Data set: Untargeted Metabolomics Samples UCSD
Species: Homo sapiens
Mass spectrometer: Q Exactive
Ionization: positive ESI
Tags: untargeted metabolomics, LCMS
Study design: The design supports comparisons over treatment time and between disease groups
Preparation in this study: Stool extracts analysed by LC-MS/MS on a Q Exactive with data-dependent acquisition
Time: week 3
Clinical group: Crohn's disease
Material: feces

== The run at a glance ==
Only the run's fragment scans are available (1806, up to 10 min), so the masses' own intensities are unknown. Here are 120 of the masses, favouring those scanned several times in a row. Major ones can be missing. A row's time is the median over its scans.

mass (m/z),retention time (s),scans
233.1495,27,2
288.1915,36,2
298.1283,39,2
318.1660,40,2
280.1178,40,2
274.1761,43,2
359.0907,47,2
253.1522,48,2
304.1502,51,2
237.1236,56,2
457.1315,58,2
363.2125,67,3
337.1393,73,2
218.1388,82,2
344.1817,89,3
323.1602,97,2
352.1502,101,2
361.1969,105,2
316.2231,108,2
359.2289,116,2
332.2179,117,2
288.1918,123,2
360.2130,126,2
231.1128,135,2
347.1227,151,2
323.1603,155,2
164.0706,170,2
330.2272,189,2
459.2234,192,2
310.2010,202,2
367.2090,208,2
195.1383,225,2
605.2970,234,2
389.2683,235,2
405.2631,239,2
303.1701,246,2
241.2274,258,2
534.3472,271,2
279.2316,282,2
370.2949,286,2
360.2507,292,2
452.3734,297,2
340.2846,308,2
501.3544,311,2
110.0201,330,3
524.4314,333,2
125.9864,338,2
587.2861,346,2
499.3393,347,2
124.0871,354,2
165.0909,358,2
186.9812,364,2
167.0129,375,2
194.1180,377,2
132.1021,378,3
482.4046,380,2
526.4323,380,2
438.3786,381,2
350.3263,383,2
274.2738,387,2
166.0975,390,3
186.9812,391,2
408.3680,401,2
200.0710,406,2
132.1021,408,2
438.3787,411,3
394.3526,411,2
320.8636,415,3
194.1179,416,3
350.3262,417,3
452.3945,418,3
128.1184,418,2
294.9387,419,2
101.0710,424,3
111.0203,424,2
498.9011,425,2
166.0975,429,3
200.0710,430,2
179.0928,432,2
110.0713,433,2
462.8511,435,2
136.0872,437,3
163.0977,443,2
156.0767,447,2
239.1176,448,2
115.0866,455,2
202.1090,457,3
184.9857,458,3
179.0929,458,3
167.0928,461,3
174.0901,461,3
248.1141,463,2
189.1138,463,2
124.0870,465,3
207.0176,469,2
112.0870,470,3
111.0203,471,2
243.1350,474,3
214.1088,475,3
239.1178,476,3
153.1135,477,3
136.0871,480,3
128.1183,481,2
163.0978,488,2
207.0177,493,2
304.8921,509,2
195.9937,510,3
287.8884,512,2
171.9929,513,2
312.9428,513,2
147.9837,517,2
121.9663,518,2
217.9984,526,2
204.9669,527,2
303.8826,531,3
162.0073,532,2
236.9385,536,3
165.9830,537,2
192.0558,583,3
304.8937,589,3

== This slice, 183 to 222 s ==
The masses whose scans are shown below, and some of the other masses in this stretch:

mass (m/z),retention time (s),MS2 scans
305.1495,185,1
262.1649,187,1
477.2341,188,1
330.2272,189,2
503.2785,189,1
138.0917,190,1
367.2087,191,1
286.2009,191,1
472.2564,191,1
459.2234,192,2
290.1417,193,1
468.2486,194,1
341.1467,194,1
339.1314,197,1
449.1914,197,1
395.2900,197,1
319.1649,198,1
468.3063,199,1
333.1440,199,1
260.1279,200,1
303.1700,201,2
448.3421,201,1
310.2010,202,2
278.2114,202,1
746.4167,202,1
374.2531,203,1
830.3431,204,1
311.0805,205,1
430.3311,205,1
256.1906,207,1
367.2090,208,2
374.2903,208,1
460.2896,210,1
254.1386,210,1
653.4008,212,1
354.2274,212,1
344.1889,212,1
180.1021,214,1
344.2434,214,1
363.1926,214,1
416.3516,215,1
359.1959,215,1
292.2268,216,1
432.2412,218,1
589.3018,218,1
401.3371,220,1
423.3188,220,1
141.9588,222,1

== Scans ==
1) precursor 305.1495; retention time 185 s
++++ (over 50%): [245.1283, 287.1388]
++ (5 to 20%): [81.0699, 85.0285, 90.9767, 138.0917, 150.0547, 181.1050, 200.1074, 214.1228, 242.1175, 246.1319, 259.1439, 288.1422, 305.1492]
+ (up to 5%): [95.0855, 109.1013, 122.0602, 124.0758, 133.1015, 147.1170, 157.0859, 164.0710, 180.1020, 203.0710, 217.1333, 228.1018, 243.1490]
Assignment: C16H21N2O4+; most likely C16H20N2O4 as [M+H]+. No structure assigned. Estimated probability 0.95. Class: Pyrrolines.
Assigned peaks:
  81.0699: C6H9+
  85.0285: C4H5O2+
  95.0855: C7H11+
  122.0602: C7H8NO+
  138.0917: C8H12NO+
  150.0547: C8H8NO2+
  180.1020: C10H14NO2+
  200.1074: C13H14NO+
  203.0710: C12H11O3+
  214.1228: C14H16NO+
  217.1333: C13H17N2O+
  242.1175: C15H16NO2+
  243.1490: C15H19N2O+
  245.1283: C14H17N2O2+
  259.1439: C15H19N2O2+
  287.1388: C16H19N2O3+
  305.1492: precursor
Candidates for C16H20N2O4 [M+H]+, with the chance of each:
  CCC1=C(C=C2NC(=O)C(CCC(=O)O)=C2C)NC(=O)C1C (0.15)
  CCC1C(=O)NC(C=C2NC(=O)C(CCC(=O)O)=C2C)=C1C (0.14)
  something else (0.71)

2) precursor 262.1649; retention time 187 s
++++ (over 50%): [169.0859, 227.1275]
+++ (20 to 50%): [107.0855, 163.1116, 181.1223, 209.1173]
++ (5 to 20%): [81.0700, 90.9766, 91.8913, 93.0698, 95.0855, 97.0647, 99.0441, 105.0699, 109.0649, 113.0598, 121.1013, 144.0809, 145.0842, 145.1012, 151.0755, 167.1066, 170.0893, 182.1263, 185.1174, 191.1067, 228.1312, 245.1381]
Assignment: C12H24NO5+; most likely C12H20O5 as [M+NH4]+. No structure assigned. Estimated probability 0.96.
Assigned peaks:
  81.0700: C6H9+
  93.0698: C7H9+
  95.0855: C7H11+
  97.0647: C6H9O+
  99.0441: C5H7O2+
  105.0699: C8H9+
  107.0855: C8H11+
  109.0649: C7H9O+
  113.0598: C6H9O2+
  121.1013: C9H13+
  145.1012: C11H13+
  151.0755: C9H11O2+
  163.1116: C11H15O+
  167.1066: C10H15O2+
  169.0859: C9H13O3+
  181.1223: C11H17O2+
  185.1174: C10H17O3+
  191.1067: C12H15O2+
  209.1173: C12H17O3+
  227.1275: C12H19O4+
  245.1381: C12H21O5+

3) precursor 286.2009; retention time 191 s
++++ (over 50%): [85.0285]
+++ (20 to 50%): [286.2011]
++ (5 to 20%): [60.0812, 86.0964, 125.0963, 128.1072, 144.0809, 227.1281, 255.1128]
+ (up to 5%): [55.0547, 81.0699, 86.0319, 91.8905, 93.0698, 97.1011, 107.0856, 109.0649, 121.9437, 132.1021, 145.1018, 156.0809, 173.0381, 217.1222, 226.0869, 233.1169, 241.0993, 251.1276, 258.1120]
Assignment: Level 3: CAR 8:1 | C15H27NO4 | [M+H]+.
Assigned peaks:
  60.0812: C3H10N+
  85.0285: C4H5O2+
  86.0964: C5H12N+
  97.1011: C7H13+
  125.0963: C8H13O+
  128.1072: C7H14NO+
  144.0809: C10H10N+
  227.1281: C12H19O4+
  286.2011: precursor

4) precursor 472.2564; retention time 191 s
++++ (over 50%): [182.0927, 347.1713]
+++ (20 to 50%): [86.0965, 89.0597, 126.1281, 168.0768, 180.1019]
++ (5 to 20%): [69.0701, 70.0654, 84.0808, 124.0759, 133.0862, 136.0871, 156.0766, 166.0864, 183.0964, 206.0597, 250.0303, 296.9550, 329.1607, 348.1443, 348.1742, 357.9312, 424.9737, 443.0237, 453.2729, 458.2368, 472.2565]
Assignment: Small ions: 168.0768 C7H10N3O2+, 166.0864 C9H12NO2+, 156.0766 C6H10N3O2+, 136.0871 C7H10N3+, 133.0862 C6H13O3+, 126.1281 C8H16N+, 124.0759 C7H10NO+, 89.0597 C4H9O2+, 86.0965 C5H12N+, 84.0808 C5H10N+, 70.0654 C4H8N+, 69.0701 C5H9+. Possible markers: 89.0597 (polyethylene glycol unit), 86.0965 (leucine or isoleucine immonium). No formula scored well. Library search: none.

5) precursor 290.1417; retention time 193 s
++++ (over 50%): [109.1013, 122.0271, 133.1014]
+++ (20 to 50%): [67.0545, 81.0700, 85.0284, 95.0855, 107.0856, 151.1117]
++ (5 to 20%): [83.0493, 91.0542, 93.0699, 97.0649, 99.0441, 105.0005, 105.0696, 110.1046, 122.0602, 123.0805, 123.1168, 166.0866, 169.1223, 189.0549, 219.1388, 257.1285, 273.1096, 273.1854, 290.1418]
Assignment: C13H24NO4S+; most likely C13H23NO4S as [M+H]+. No structure assigned. Estimated probability 0.90. Class: Carboxylic acids and derivatives.
Assigned peaks:
  67.0545: C5H7+
  81.0700: C6H9+
  83.0493: C5H7O+
  85.0284: C4H5O2+
  91.0542: C7H7+
  93.0699: C7H9+
  95.0855: C7H11+
  97.0649: C6H9O+
  99.0441: C5H7O2+
  105.0005: C3H5O2S+
  105.0696: C8H9+
  107.0856: C8H11+
  109.1013: C8H13+
  122.0271: C3H8NO2S+
  122.0602: C7H8NO+
  123.0805: C8H11O+
  123.1168: C9H15+
  133.1014: C10H13+
  151.1117: C10H15O+
  166.0866: C9H12NO2+
  169.1223: C10H17O2+
  290.1418: precursor

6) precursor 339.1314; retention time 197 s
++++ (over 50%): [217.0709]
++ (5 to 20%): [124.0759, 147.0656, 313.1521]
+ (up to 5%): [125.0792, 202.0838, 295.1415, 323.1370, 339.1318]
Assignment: The ion is C17H20N2NaO4+. Another ion of the same compound would help confirm this. Estimated probability 0.97.
Assigned peaks:
  124.0759: C7H10NO+
  147.0656: C6H11O4+
  202.0838: C10H13NNaO2+
  217.0709: C10H12NNaO3+•
  339.1318: precursor

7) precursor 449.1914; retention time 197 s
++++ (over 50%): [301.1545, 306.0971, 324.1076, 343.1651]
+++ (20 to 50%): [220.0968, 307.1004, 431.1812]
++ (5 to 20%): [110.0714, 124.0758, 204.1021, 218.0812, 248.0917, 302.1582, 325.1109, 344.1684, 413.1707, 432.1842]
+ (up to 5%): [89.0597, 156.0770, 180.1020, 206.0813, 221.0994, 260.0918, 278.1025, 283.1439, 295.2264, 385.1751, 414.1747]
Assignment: Neutral losses: H2O to 431.1812, 2 H2O to 413.1707. Small ions: 124.0758 C7H10NO+, 110.0714 C5H8N3+. No formula scored well. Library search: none.

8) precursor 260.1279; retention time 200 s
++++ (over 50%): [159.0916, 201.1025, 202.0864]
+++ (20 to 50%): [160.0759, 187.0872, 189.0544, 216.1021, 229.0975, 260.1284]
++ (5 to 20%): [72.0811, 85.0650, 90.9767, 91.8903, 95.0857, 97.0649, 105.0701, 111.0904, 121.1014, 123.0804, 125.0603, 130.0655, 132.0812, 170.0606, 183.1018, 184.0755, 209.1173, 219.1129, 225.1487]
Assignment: The ion is C15H18NO3+. A better scan would help confirm this.

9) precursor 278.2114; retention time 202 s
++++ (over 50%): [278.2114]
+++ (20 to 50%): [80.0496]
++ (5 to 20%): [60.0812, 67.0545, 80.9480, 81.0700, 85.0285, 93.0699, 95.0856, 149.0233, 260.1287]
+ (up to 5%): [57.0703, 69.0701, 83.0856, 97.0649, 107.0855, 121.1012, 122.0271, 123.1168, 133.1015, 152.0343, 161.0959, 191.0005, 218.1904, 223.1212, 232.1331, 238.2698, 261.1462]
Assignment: The ion is C17H28NO2+. Estimated probability 0.99.
Assigned peaks:
  57.0703: C4H9+
  60.0812: C3H10N+
  67.0545: C5H7+
  69.0701: C5H9+
  80.0496: C5H6N+
  81.0700: C6H9+
  83.0856: C6H11+
  85.0285: C4H5O2+
  93.0699: C7H9+
  95.0856: C7H11+
  97.0649: C6H9O+
  107.0855: C8H11+
  121.1012: C9H13+
  123.1168: C9H15+
  133.1015: C10H13+
  161.0959: C11H13O+
  218.1904: C15H24N+
  278.2114: precursor

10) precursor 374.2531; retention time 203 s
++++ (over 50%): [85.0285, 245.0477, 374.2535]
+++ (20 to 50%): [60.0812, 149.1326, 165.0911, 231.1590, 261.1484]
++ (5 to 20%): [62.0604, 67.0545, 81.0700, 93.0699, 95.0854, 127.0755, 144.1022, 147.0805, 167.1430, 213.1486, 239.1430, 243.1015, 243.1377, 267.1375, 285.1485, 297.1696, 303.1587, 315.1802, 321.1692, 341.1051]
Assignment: [M+H]+ of CAR 12:1;O2, C19H35NO6 (rule-based lipid annotation). Only the carbons, unsaturation and extra oxygens of the chain are known.
Assigned peaks:
  60.0812: C3H10N+
  62.0604: C2H8NO+
  67.0545: C5H7+
  81.0700: C6H9+
  85.0285: C4H5O2+
  93.0699: C7H9+
  95.0854: C7H11+
  127.0755: C7H11O2+
  144.1022: C7H14NO2+
  147.0805: C10H11O+
  149.1326: C11H17+
  165.0911: C10H13O2+
  167.1430: C11H19O+
  213.1486: C12H21O3+
  231.1590: C12H23O4+
  243.1377: C16H19O2+
  261.1484: C16H21O3+
  297.1696: C16H25O5+
  315.1802: C16H27O6+
  374.2535: precursor

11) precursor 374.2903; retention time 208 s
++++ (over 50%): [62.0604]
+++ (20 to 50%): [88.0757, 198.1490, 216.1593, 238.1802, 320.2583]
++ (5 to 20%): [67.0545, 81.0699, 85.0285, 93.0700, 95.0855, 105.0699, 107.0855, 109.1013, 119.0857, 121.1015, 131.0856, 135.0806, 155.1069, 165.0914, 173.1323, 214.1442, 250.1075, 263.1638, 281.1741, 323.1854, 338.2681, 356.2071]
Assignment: Ion formula probably C20H40NO5+. Estimated probability 0.66.
Assigned peaks:
  62.0604: C2H8NO+
  67.0545: C5H7+
  81.0699: C6H9+
  85.0285: C4H5O2+
  88.0757: C4H10NO+
  93.0700: C7H9+
  95.0855: C7H11+
  105.0699: C8H9+
  107.0855: C8H11+
  109.1013: C8H13+
  119.0857: C9H11+
  121.1015: C9H13+
  131.0856: C10H11+
  135.0806: C9H11O+
  155.1069: C9H15O2+
  165.0914: C10H13O2+
  173.1323: C13H17+
  198.1490: C11H20NO2+
  214.1442: C11H20NO3+
  216.1593: C11H22NO3+
  320.2583: C20H34NO2+

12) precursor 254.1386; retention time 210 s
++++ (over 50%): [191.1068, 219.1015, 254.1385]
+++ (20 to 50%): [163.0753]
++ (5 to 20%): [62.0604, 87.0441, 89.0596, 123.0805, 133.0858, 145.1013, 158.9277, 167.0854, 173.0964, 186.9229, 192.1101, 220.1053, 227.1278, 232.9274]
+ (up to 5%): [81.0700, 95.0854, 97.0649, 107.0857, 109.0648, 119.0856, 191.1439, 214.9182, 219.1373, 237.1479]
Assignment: [M+NH4]+ of C13H16O4, probably Ibuprofen carboxy acid, CC(Cc1ccc(C(C)C(=O)O)cc1)C(=O)O. Estimated probability 0.89.
Assigned peaks:
  81.0700: C6H9+
  87.0441: C4H7O2+
  89.0596: C4H9O2+
  95.0854: C7H11+
  97.0649: C6H9O+
  123.0805: C8H11O+
  133.0858: C6H13O3+
  145.1013: C11H13+
  163.0753: C10H11O2+
  173.0964: C12H13O+
  191.1068: C12H15O2+
  219.1015: C13H15O3+
  227.1278: C12H19O4+
  254.1385: precursor
Candidates for C13H16O4 [M+NH4]+, with the chance of each:
  Ibuprofen carboxy acid, CC(Cc1ccc(C(C)C(=O)O)cc1)C(=O)O (0.89)
  something else (0.11)

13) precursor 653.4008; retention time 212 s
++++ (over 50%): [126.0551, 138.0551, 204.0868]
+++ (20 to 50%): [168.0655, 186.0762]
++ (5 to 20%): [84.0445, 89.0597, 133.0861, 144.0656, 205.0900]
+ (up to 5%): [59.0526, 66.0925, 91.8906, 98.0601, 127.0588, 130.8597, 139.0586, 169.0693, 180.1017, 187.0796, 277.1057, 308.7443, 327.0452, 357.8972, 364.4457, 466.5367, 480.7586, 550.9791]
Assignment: Tentatively CC(=O)NC1C(OC2CCC3(C)C(C2)CC(O)C2C3CCC3(C)C(C(C)CCC(=O)NCC(=O)O)CCC23)OC(CO)C(O)C1O or a related isomer (C34H56N2O10, [M+H]+). Estimated probability 0.50. Class: Steroids and steroid derivatives.
Assigned peaks:
  84.0445: C4H6NO+
  98.0601: C5H8NO+
  126.0551: C6H8NO2+
  138.0551: C7H8NO2+
  144.0656: C6H10NO3+
  168.0655: C8H10NO3+
  186.0762: C8H12NO4+
  204.0868: C8H14NO5+

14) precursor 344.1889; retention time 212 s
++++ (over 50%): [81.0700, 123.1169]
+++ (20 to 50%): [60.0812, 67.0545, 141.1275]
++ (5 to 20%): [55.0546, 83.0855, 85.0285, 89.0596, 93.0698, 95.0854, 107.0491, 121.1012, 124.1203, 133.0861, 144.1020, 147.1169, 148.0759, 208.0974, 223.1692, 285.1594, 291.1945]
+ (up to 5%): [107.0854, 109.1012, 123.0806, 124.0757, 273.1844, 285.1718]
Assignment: Ion formula probably C17H30NO4S+. Estimated probability 0.57.
Assigned peaks:
  55.0546: C4H7+
  60.0812: C3H10N+
  67.0545: C5H7+
  81.0700: C6H9+
  83.0855: C6H11+
  85.0285: C4H5O2+
  93.0698: C7H9+
  95.0854: C7H11+
  107.0491: C7H7O+
  107.0854: C8H11+
  109.1012: C8H13+
  121.1012: C9H13+
  123.1169: C9H15+
  141.1275: C9H17O+
  144.1020: C7H14NO2+
  147.1169: C11H15+
  148.0759: C9H10NO+
  208.0974: C11H14NO3+
  223.1692: C14H23O2+

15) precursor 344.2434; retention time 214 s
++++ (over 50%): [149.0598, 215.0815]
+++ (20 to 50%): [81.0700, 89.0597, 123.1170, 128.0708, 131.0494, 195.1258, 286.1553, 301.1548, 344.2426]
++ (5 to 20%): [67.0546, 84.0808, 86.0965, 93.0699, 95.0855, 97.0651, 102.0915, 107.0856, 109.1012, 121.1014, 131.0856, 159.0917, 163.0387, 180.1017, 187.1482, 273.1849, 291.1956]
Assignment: C18H34NO5+; most likely C18H33NO5 as [M+H]+. No structure assigned. A better scan would help confirm this. Estimated probability 0.71.
Assigned peaks:
  67.0546: C5H7+
  81.0700: C6H9+
  84.0808: C5H10N+
  86.0965: C5H12N+
  93.0699: C7H9+
  95.0855: C7H11+
  97.0651: C6H9O+
  102.0915: C5H12NO+
  107.0856: C8H11+
  109.1012: C8H13+
  121.1014: C9H13+
  123.1170: C9H15+
  128.0708: C6H10NO2+
  131.0494: C9H7O+
  131.0856: C10H11+
  149.0598: C9H9O2+
  163.0387: C9H7O3+
  180.1017: C10H14NO2+
  187.1482: C14H19+
  195.1258: C11H17NO2+•
  273.1849: C18H25O2+
  291.1956: C18H27O3+
  344.2426: precursor

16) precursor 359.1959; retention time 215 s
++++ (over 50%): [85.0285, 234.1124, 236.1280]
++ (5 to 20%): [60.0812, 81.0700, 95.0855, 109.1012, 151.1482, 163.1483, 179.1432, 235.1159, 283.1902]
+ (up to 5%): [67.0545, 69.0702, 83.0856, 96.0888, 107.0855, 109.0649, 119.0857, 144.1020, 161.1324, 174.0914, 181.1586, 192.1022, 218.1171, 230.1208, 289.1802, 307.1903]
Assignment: The ion is C20H27N2O4+. A better scan would help confirm this. Estimated probability 0.92.
Assigned peaks:
  60.0812: C3H10N+
  81.0700: C6H9+
  85.0285: C4H5O2+
  95.0855: C7H11+
  109.1012: C8H13+
  144.1020: C7H14NO2+
  151.1482: C11H19+
  161.1324: C12H17+
  163.1483: C12H19+
  174.0914: C11H12NO+
  179.1432: C12H19O+
  181.1586: C12H21O+
  192.1022: C11H14NO2+
  218.1171: C13H16NO2+
  234.1124: C13H16NO3+
  236.1280: C13H18NO3+

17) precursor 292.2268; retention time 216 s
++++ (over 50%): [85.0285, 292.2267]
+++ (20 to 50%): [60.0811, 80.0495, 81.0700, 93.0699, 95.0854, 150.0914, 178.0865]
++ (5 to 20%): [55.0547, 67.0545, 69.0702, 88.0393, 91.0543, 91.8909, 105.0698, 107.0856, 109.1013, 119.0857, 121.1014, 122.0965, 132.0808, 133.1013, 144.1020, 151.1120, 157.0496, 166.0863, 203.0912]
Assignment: Ion formula probably C18H30NO2+. Estimated probability 0.66.
Assigned peaks:
  55.0547: C4H7+
  60.0811: C3H10N+
  67.0545: C5H7+
  69.0702: C5H9+
  80.0495: C5H6N+
  81.0700: C6H9+
  85.0285: C4H5O2+
  88.0393: C3H6NO2+
  91.0543: C7H7+
  93.0699: C7H9+
  95.0854: C7H11+
  105.0698: C8H9+
  107.0856: C8H11+
  109.1013: C8H13+
  119.0857: C9H11+
  121.1014: C9H13+
  122.0965: C8H12N+
  132.0808: C9H10N+
  133.1013: C10H13+
  144.1020: C7H14NO2+
  150.0914: C9H12NO+
  151.1120: C10H15O+
  166.0863: C9H12NO2+
  178.0865: C10H12NO2+
  292.2267: precursor

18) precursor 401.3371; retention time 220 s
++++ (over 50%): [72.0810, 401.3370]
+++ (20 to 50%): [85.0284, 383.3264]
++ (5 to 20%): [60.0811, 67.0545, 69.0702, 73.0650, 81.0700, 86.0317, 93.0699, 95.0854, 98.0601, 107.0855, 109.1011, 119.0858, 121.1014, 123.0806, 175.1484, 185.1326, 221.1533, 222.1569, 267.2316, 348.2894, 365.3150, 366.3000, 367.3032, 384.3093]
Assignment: The ion is C22H45N2O4+. Estimated probability 0.97.
Assigned peaks:
  60.0811: C3H10N+
  67.0545: C5H7+
  69.0702: C5H9+
  72.0810: C4H10N+
  73.0650: C4H9O+
  81.0700: C6H9+
  85.0284: C4H5O2+
  93.0699: C7H9+
  95.0854: C7H11+
  98.0601: C5H8NO+
  107.0855: C8H11+
  109.1011: C8H13+
  119.0858: C9H11+
  121.1014: C9H13+
  123.0806: C8H11O+
  175.1484: C13H19+
  185.1326: C14H17+
  267.2316: C17H31O2+
  348.2894: C22H38NO2+
  366.3000: C22H40NO3+
  383.3264: C22H43N2O3+
  401.3370: precursor

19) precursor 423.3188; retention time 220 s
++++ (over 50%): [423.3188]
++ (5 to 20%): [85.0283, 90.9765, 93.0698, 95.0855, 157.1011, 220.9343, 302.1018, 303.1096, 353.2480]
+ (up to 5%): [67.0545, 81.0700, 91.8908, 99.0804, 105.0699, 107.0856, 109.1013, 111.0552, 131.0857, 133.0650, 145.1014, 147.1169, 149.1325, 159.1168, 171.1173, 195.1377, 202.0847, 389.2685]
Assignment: The ion is C22H44N2NaO4+. Another ion of the same compound would help confirm this. Estimated probability 0.95.
Assigned peaks:
  67.0545: C5H7+
  81.0700: C6H9+
  85.0283: C4H5O2+
  93.0698: C7H9+
  95.0855: C7H11+
  99.0804: C6H11O+
  105.0699: C8H9+
  107.0856: C8H11+
  109.1013: C8H13+
  111.0552: C5H7N2O+
  131.0857: C10H11+
  133.0650: C9H9O+
  145.1014: C11H13+
  147.1169: C11H15+
  149.1325: C11H17+
  157.1011: C12H13+
  159.1168: C12H15+
  171.1173: C13H15+
  195.1377: C12H19O2+
  423.3188: precursor

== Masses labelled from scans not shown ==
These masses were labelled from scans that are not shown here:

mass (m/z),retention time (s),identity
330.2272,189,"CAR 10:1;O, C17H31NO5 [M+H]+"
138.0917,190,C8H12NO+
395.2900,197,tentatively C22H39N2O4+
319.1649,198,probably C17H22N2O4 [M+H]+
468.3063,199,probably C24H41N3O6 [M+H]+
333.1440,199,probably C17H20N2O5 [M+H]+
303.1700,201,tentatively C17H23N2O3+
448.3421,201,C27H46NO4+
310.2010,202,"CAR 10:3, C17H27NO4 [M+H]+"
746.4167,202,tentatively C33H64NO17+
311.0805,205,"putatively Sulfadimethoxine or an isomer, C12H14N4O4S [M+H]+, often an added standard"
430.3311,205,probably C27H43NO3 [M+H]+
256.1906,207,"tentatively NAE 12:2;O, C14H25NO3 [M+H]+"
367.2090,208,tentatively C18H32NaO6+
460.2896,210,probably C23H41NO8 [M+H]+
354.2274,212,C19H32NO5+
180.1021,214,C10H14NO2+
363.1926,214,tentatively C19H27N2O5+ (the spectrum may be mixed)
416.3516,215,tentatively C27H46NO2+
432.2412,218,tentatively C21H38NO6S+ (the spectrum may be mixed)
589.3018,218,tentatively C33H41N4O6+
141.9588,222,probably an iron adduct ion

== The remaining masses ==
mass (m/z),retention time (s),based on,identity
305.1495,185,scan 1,probably C16H20N2O4 [M+H]+
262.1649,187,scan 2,probably C12H20O5 [M+NH4]+
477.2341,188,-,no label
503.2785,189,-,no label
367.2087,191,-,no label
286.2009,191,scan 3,"CAR 8:1, C15H27NO4 [M+H]+"
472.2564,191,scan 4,no label
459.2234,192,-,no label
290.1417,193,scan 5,probably C13H23NO4S [M+H]+
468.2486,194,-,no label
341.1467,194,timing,probably [M+Na]+ of the molecule that gives 319.1649 (C17H22N2O4)
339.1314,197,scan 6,probably C17H20N2NaO4+
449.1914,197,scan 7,no label
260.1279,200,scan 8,probably C15H18NO3+
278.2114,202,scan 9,C17H28NO2+
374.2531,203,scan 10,"CAR 12:1;O2, C19H35NO6 [M+H]+"
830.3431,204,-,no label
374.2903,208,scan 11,tentatively C20H40NO5+
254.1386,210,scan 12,"likely Ibuprofen carboxy acid, C13H16O4 [M+NH4]+"
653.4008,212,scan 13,"tentatively CC(=O)NC1C(OC2CCC3(C)C(C2)CC(O)C2C3CCC3(C)C(C(C)CCC(=O)NCC(=O)O)CCC23)OC(CO)C(O)C1O or an isomer, C34H56N2O10 [M+H]+"
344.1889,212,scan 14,tentatively C17H30NO4S+
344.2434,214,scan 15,probably C18H33NO5 [M+H]+
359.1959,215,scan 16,probably C20H27N2O4+
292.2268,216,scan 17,tentatively C18H30NO2+
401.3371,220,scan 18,C22H45N2O4+
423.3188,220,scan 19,probably C22H44N2NaO4+

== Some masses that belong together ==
- At 198 s, 2 masses probably come from one molecule, C17H22N2O4: 319.1649 [M+H]+ and 341.1467 [M+Na]+.